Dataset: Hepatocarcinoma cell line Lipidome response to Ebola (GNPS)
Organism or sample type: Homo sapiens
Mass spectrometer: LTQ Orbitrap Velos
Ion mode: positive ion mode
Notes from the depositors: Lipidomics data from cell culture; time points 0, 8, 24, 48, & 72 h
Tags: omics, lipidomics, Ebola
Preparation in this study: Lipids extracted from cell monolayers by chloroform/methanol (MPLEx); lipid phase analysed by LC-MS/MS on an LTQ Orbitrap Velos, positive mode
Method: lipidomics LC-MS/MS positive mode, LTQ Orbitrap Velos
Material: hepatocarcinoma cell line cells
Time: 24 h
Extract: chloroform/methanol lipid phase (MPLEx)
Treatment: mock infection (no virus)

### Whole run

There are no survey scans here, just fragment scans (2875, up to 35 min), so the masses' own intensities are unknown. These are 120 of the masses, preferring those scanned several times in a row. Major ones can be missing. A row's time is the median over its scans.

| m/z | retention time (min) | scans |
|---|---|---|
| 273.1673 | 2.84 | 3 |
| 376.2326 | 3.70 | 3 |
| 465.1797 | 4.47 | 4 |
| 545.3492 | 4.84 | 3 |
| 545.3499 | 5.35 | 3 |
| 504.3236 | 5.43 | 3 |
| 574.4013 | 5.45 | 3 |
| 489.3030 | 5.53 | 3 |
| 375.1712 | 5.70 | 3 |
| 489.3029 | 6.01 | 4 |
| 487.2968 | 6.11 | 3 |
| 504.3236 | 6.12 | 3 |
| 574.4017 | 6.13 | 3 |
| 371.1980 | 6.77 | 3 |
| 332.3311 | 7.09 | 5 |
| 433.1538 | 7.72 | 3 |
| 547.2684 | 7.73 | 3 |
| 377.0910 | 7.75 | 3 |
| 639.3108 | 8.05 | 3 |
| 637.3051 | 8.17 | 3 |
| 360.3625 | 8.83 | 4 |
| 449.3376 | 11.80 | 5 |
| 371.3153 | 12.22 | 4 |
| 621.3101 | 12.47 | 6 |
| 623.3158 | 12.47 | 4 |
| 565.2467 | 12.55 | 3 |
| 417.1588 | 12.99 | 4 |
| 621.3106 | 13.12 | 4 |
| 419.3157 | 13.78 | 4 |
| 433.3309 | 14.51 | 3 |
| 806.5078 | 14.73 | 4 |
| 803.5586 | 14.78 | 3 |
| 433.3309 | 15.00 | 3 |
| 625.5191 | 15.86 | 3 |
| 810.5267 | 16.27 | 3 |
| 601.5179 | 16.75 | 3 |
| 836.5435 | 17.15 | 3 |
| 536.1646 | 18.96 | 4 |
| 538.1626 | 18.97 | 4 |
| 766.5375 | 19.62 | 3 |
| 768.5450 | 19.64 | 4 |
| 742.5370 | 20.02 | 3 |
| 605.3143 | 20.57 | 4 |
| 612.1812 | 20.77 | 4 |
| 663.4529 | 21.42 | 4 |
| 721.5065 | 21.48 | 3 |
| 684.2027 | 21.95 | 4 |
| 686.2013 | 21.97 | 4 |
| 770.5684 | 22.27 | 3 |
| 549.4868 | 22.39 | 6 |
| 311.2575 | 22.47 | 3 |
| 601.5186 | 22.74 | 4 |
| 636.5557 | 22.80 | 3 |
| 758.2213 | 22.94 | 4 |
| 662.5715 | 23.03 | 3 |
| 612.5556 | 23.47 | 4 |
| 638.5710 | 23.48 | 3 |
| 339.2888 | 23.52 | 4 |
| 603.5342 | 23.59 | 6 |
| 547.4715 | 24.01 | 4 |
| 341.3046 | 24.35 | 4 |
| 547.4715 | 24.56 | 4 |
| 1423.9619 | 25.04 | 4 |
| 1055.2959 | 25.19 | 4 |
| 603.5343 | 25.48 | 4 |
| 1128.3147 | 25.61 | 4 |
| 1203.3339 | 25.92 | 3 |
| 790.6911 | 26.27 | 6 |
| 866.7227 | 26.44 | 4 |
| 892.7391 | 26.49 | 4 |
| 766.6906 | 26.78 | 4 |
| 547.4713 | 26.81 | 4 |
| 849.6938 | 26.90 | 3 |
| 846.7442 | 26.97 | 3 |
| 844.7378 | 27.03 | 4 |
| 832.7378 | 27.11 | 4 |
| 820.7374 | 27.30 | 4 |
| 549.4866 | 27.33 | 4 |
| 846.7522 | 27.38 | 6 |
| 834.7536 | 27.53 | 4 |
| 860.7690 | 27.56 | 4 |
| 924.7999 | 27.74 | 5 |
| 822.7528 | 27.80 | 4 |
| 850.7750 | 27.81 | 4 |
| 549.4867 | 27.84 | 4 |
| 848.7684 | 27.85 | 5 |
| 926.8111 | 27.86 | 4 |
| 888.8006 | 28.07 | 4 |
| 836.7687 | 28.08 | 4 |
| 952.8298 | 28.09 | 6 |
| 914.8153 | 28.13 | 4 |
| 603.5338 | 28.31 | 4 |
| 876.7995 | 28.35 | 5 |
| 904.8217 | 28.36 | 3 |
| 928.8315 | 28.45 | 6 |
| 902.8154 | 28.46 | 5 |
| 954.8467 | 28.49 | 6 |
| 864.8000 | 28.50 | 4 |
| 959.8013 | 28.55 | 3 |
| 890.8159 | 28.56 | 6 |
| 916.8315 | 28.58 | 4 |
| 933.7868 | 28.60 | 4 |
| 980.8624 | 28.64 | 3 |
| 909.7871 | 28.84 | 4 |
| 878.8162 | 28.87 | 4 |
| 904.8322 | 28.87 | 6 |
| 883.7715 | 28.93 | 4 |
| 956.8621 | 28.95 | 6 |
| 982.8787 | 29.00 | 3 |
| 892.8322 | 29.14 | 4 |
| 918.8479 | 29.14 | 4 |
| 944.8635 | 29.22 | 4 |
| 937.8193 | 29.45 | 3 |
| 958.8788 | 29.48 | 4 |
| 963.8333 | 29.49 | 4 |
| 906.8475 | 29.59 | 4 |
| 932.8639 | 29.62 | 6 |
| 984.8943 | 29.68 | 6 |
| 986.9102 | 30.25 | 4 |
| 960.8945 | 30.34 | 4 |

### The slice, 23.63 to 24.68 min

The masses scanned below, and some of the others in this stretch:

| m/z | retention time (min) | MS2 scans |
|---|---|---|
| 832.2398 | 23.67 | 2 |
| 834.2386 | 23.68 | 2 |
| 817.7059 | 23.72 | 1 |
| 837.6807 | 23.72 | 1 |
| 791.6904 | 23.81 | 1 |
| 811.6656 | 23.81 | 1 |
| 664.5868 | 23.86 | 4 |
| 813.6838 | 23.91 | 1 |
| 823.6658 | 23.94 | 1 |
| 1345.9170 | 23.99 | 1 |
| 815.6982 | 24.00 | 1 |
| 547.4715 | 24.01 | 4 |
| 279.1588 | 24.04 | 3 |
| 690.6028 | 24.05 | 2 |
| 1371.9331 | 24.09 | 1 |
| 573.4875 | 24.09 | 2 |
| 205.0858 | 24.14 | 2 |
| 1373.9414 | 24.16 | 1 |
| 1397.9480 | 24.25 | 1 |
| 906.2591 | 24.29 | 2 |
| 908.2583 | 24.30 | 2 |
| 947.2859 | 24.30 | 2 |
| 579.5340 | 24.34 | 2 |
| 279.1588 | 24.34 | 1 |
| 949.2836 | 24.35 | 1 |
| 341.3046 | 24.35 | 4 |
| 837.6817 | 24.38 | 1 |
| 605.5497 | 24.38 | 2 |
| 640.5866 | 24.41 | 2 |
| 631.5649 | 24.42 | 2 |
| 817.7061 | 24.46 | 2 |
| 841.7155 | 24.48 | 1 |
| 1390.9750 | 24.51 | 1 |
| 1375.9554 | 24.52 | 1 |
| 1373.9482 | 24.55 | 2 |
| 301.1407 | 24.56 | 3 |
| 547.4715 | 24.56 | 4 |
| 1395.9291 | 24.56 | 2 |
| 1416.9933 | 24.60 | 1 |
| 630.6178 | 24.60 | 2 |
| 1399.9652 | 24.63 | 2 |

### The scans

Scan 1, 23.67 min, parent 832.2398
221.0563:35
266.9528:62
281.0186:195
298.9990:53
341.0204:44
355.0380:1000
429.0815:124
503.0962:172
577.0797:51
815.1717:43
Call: Reads as siloxane background ion. A better scan would help confirm this. Estimated probability 0.93.

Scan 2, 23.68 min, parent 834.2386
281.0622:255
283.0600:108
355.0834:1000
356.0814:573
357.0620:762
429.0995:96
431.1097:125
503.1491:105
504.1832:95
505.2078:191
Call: Reads as siloxane background ion. A better scan would help confirm this. Estimated probability 0.93.

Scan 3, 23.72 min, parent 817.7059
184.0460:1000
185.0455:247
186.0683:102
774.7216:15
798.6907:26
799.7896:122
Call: Best ion formula, uncertain: C47H96N2O6P+. What was isolated is the M+2 isotope of that ion.

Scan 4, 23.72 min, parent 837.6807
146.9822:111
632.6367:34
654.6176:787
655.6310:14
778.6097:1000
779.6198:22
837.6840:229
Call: Likely the lipid SM 42:1;O2 (C47H95N2O6P, [M+Na]+). Estimated probability 0.78.
Fragment ions: 837.6840 = C47H95N2NaO6P+ (precursor) | 778.6097 = C44H86NNaO6P+ | 146.9822 = C2H5NaO4P+

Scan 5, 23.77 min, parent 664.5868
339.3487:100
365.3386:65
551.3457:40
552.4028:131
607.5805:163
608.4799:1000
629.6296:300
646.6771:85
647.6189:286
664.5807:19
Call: Best ion formula, uncertain: C41H78NO5+. A better scan would help confirm this. Some main peaks are unassigned, so the spectrum may be mixed.

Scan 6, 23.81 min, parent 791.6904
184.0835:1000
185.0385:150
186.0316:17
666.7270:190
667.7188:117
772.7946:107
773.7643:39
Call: Tentatively the lipid SM 40:0;O2 (C45H93N2O6P, [M+H]+). What was isolated is the M+2 isotope of that ion. Estimated probability 0.56.

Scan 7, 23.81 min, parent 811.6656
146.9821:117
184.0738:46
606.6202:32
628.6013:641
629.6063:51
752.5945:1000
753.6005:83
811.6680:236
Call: Likely the lipid SM 40:0;O2 (C45H93N2O6P, [M+Na]+). Estimated probability 0.76.
Fragment ions: 811.6680 = C45H93N2NaO6P+ (precursor) | 752.5945 = C42H84NNaO6P+ | 146.9821 = C2H5NaO4P+

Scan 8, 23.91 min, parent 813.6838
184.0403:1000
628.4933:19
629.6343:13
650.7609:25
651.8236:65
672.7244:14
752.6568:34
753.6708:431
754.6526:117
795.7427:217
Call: Tentatively the lipid SM 42:2;O2 (C47H93N2O6P, [M+H]+). A better scan would help confirm this. Estimated probability 0.59.
Fragment ions: 184.0403 = C11H6NO2+

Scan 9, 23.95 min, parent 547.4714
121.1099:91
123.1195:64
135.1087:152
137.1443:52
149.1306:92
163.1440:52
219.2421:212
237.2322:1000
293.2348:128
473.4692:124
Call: Best ion formula, uncertain: C35H63O4+. A better scan would help confirm this. Some main peaks are unassigned, so the spectrum may be mixed.

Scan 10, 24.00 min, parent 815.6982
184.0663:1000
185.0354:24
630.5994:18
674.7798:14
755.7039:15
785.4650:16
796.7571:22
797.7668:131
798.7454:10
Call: Best ion formula, uncertain: C47H96N2O6P+.

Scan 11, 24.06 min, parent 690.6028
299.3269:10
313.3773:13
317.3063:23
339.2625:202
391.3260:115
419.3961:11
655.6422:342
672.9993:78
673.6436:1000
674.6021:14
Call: Reads as inorganic or metal-containing ion. Estimated probability 0.80.

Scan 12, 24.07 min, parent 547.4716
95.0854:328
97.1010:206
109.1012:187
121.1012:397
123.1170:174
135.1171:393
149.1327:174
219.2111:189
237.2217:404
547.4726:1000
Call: C35H63O4+; most likely C35H64O5 as [M+H-H2O]+. No structure assigned. Estimated probability 0.92.
Fragment ions: 547.4726 = C35H63O4+ (precursor) | 237.2217 = C16H29O+ | 219.2111 = C16H27+ | 149.1327 = C11H17+ | 135.1171 = C10H15+ | 123.1170 = C9H15+ | 121.1012 = C9H13+ | 109.1012 = C8H13+ | 97.1010 = C7H13+ | 95.0854 = C7H11+

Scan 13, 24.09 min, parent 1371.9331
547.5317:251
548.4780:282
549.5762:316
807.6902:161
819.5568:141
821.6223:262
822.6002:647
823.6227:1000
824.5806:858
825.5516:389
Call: Best ion formula, uncertain: C75H137O17P2+. This ion alone may not settle the call. Some main peaks are unassigned, so the spectrum may be mixed.

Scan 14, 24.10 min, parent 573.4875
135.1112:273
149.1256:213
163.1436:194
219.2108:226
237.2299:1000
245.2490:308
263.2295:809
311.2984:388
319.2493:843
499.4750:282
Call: Best ion formula, uncertain: C37H65O4+.

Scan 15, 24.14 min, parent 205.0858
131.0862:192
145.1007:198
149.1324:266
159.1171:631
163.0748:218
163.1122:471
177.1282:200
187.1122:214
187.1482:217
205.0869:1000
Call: Ion formula C12H13O3+; adduct and structure open. A better scan would help confirm this.

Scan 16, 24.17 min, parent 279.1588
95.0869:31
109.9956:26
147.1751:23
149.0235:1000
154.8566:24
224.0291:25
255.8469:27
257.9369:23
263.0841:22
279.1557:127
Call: C16H23O4+; most likely C16H22O4 as [M+H]+. No structure assigned. Estimated probability 0.98. Likely class: Benzene and substituted derivatives.
Ranked candidates for C16H22O4 [M+H]+: Dibutyl phthalate, CCCCOC(=O)c1ccccc1C(=O)OCCCC (0.46) | Diisobutyl phthalate, CC(C)COC(=O)c1ccccc1C(=O)OCC(C)C (0.07) | MEHP, CCCCC(CC)COC(=O)c1ccccc1C(=O)O (0.05) | Octyl hydrogen phthalate, CCCCCCCCOC(=O)c1ccccc1C(=O)O (0.05) | something else (0.37)
Fragment ions: 149.0235 = C8H5O3+

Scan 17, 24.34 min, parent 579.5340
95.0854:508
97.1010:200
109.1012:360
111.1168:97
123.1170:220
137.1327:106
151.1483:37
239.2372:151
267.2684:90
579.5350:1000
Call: Ion formula C37H71O4+; adduct and structure open. Estimated probability 1.00.
Fragment ions: 579.5350 = C37H71O4+ (precursor) | 267.2684 = C18H35O+ | 239.2372 = C16H31O+ | 151.1483 = C11H19+ | 137.1327 = C10H17+ | 123.1170 = C9H15+ | 111.1168 = C8H15+ | 109.1012 = C8H13+ | 97.1010 = C7H13+ | 95.0854 = C7H11+

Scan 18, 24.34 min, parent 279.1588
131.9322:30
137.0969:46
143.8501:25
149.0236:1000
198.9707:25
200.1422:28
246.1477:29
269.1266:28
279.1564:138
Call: C16H23O4+; most likely C16H22O4 as [M+H]+. No structure assigned. Estimated probability 0.97. Likely class: Benzene and substituted derivatives.
Fragment ions: 279.1564 = C16H23O4+ (precursor) | 149.0236 = C8H5O3+ | 137.0969 = C9H13O+

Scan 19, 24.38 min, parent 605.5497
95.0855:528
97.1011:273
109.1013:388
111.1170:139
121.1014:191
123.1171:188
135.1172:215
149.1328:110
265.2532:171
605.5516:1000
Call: C39H73O4+; most likely C39H74O5 as [M+H-H2O]+. No structure assigned. Estimated probability 0.95.
Fragment ions: 605.5516 = C39H73O4+ (precursor) | 265.2532 = C18H33O+ | 149.1328 = C11H17+ | 135.1172 = C10H15+ | 123.1171 = C9H15+ | 121.1014 = C9H13+ | 111.1170 = C8H15+ | 109.1013 = C8H13+ | 97.1011 = C7H13+ | 95.0855 = C7H11+

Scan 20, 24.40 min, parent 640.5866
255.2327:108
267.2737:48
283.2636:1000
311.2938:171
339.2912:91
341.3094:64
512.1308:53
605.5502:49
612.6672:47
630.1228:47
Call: Best ion formula, uncertain: C39H78NO5+.
Fragment ions: 605.5502 = C39H73O4+ | 311.2938 = C20H39O2+ | 283.2636 = C18H35O2+ | 255.2327 = C16H31O2+

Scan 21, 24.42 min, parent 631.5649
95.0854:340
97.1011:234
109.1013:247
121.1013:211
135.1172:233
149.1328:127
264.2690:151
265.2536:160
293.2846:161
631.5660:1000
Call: Best ion formula, uncertain: C41H75O4+.
Fragment ions: 631.5660 = C41H75O4+ (precursor) | 293.2846 = C20H37O+ | 265.2536 = C18H33O+ | 149.1328 = C11H17+ | 135.1172 = C10H15+ | 121.1013 = C9H13+ | 109.1013 = C8H13+ | 97.1011 = C7H13+ | 95.0854 = C7H11+

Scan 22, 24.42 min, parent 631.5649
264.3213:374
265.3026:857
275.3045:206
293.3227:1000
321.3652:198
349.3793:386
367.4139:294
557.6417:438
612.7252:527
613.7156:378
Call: Best ion formula, uncertain: C41H75O4+. A better scan would help confirm this.

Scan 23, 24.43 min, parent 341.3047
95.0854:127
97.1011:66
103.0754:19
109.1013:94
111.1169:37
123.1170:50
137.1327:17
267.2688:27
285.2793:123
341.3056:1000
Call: Ion formula C21H41O3+; adduct and structure open. Estimated probability 1.00. Likely class: Glycerolipids.
Fragment ions: 341.3056 = C21H41O3+ (precursor) | 285.2793 = C18H37O2+ | 267.2688 = C18H35O+ | 137.1327 = C10H17+ | 123.1170 = C9H15+ | 111.1169 = C8H15+ | 109.1013 = C8H13+ | 103.0754 = C5H11O2+ | 97.1011 = C7H13+ | 95.0854 = C7H11+

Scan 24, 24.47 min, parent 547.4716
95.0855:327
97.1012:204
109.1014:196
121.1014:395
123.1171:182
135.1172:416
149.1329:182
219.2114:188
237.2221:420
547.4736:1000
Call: C35H63O4+; most likely C35H64O5 as [M+H-H2O]+. No structure assigned. Estimated probability 0.92.
Fragment ions: 547.4736 = C35H63O4+ (precursor) | 237.2221 = C16H29O+ | 219.2114 = C16H27+ | 149.1329 = C11H17+ | 135.1172 = C10H15+ | 123.1171 = C9H15+ | 121.1014 = C9H13+ | 109.1014 = C8H13+ | 97.1012 = C7H13+ | 95.0855 = C7H11+

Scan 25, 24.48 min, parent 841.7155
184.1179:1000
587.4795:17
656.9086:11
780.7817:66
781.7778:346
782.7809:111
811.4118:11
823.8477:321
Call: Ion formula C49H98N2O6P+; adduct and structure open. A better scan would help confirm this. Some main peaks are unassigned, so the spectrum may be mixed.

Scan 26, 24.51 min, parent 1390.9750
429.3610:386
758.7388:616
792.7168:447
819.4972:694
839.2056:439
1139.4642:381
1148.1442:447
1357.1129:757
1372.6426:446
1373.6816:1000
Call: Best ion formula, uncertain: C75H142NO17P2+. This ion alone may not settle the call. Some main peaks are unassigned, so the spectrum may be mixed.

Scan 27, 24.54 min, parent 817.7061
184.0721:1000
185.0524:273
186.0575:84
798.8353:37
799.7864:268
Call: Best ion formula, uncertain: C47H96N2O6P+. What was isolated is the M+2 isotope of that ion.

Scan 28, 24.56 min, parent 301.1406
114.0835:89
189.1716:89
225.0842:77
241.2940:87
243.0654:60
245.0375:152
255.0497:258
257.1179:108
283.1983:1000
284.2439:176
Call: Best ion formula, uncertain: C16H22NaO4+. Some main peaks are unassigned, so the spectrum may be mixed.

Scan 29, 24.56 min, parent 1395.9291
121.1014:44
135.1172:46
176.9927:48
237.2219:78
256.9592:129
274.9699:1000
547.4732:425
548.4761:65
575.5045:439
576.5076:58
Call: C75H138NaO17P2+; most likely C75H138O17P2 as [M+Na]+. No structure assigned. Estimated probability 0.82. Likely class: Glycerophospholipids.
Fragment ions: 274.9699 = C3H10NaO9P2+ | 256.9592 = C3H8NaO8P2+ | 237.2219 = C16H29O+ | 176.9927 = C3H7NaO5P+ | 135.1172 = C10H15+ | 121.1014 = C9H13+

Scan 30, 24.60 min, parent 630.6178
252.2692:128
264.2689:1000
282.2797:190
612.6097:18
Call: Tentatively the lipid Cer 42:2;O2 (C42H81NO3, [M+H-H2O]+). Estimated probability 0.67.
Fragment ions: 282.2797 = C18H36NO+ | 264.2689 = C18H34N+ | 252.2692 = C17H34N+

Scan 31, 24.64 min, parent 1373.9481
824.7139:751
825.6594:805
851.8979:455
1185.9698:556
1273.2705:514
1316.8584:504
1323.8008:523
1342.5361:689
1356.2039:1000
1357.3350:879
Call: Elutes with scan 29, and the two masses fit one molecule, C75H138O17P2, as [M+Na]+ there and [M+H]+ here. That would make the ion C75H139O17P2+.

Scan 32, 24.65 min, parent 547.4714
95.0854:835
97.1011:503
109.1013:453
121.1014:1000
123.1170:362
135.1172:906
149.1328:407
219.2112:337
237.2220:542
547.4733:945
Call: C35H63O4+; most likely C35H64O5 as [M+H-H2O]+. No structure assigned. Estimated probability 0.92. Likely class: Glycerolipids.
Fragment ions: 547.4733 = C35H63O4+ (precursor) | 237.2220 = C16H29O+ | 219.2112 = C16H27+ | 149.1328 = C11H17+ | 135.1172 = C10H15+ | 123.1170 = C9H15+ | 121.1014 = C9H13+ | 109.1013 = C8H13+ | 97.1011 = C7H13+ | 95.0854 = C7H11+

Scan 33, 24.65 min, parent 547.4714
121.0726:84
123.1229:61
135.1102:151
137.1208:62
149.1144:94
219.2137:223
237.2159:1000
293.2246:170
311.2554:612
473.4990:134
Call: Best ion formula, uncertain: C35H63O4+.

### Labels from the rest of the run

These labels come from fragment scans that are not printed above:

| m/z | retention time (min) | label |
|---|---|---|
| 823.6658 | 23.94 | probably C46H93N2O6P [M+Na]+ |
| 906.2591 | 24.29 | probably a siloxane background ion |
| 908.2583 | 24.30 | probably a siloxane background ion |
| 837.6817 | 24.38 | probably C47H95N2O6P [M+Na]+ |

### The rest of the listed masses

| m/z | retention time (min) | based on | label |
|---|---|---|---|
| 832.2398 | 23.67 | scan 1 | probably a siloxane background ion |
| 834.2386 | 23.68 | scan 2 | probably a siloxane background ion |
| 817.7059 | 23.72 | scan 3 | perhaps an isotope peak of C47H96N2O6P+ |
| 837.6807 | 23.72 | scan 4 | likely SM 42:1;O2, C47H95N2O6P [M+Na]+ |
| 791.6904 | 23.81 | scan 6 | perhaps an isotope peak of C45H94N2O6P+ |
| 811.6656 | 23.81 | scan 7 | likely SM 40:0;O2, C45H93N2O6P [M+Na]+ |
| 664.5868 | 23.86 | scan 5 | tentatively C41H78NO5+ (the spectrum may be mixed) |
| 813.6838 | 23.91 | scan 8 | tentatively SM 42:2;O2, C47H93N2O6P [M+H]+ |
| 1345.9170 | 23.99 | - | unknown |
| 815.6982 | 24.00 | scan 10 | tentatively C47H96N2O6P+ |
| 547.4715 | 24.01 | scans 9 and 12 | probably C35H64O5 [M+H-H2O]+ |
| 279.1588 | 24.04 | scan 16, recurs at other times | probably C16H22O4 [M+H]+ (perhaps background, or a peak's tail) |
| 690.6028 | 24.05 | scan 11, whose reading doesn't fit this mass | unknown |
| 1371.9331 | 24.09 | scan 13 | tentatively C75H137O17P2+ (the spectrum may be mixed) |
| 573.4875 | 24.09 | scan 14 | tentatively C37H65O4+ |
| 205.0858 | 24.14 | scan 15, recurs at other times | probably C12H13O3+ (perhaps background, or a peak's tail) |
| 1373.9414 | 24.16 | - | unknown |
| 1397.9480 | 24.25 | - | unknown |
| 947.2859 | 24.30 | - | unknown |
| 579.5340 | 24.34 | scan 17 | C37H71O4+ |
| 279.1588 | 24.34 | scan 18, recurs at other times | probably C16H22O4 [M+H]+ (perhaps background, or a peak's tail) |
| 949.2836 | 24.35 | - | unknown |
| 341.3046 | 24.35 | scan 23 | C21H41O3+ |
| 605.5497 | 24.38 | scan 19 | probably C39H74O5 [M+H-H2O]+ |
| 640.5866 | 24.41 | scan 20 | tentatively C39H78NO5+ |
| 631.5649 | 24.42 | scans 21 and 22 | tentatively C41H75O4+ |
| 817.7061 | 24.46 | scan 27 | perhaps an isotope peak of C47H96N2O6P+ |
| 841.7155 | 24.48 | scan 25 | probably C49H98N2O6P+ (the spectrum may be mixed) |
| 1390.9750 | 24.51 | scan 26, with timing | probably [M+NH4]+ of the molecule that gives 1395.9291 (C75H138O17P2) |
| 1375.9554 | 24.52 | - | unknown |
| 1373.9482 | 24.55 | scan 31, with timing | probably [M+H]+ of the molecule that gives 1395.9291 (C75H138O17P2) |
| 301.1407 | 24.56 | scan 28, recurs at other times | tentatively C16H22NaO4+ (the spectrum may be mixed) (perhaps background, or a peak's tail) |
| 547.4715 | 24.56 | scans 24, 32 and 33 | probably C35H64O5 [M+H-H2O]+ |
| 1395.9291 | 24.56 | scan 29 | probably C75H138O17P2 [M+Na]+ |
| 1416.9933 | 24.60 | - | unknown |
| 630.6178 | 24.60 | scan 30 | tentatively Cer 42:2;O2, C42H81NO3 [M+H-H2O]+ |
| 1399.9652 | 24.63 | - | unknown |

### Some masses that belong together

- At 24.56 min, 3 masses probably come from one molecule, C75H138O17P2: 1395.9291 [M+Na]+, 1373.9482 [M+H]+ and 1390.9750 [M+NH4]+.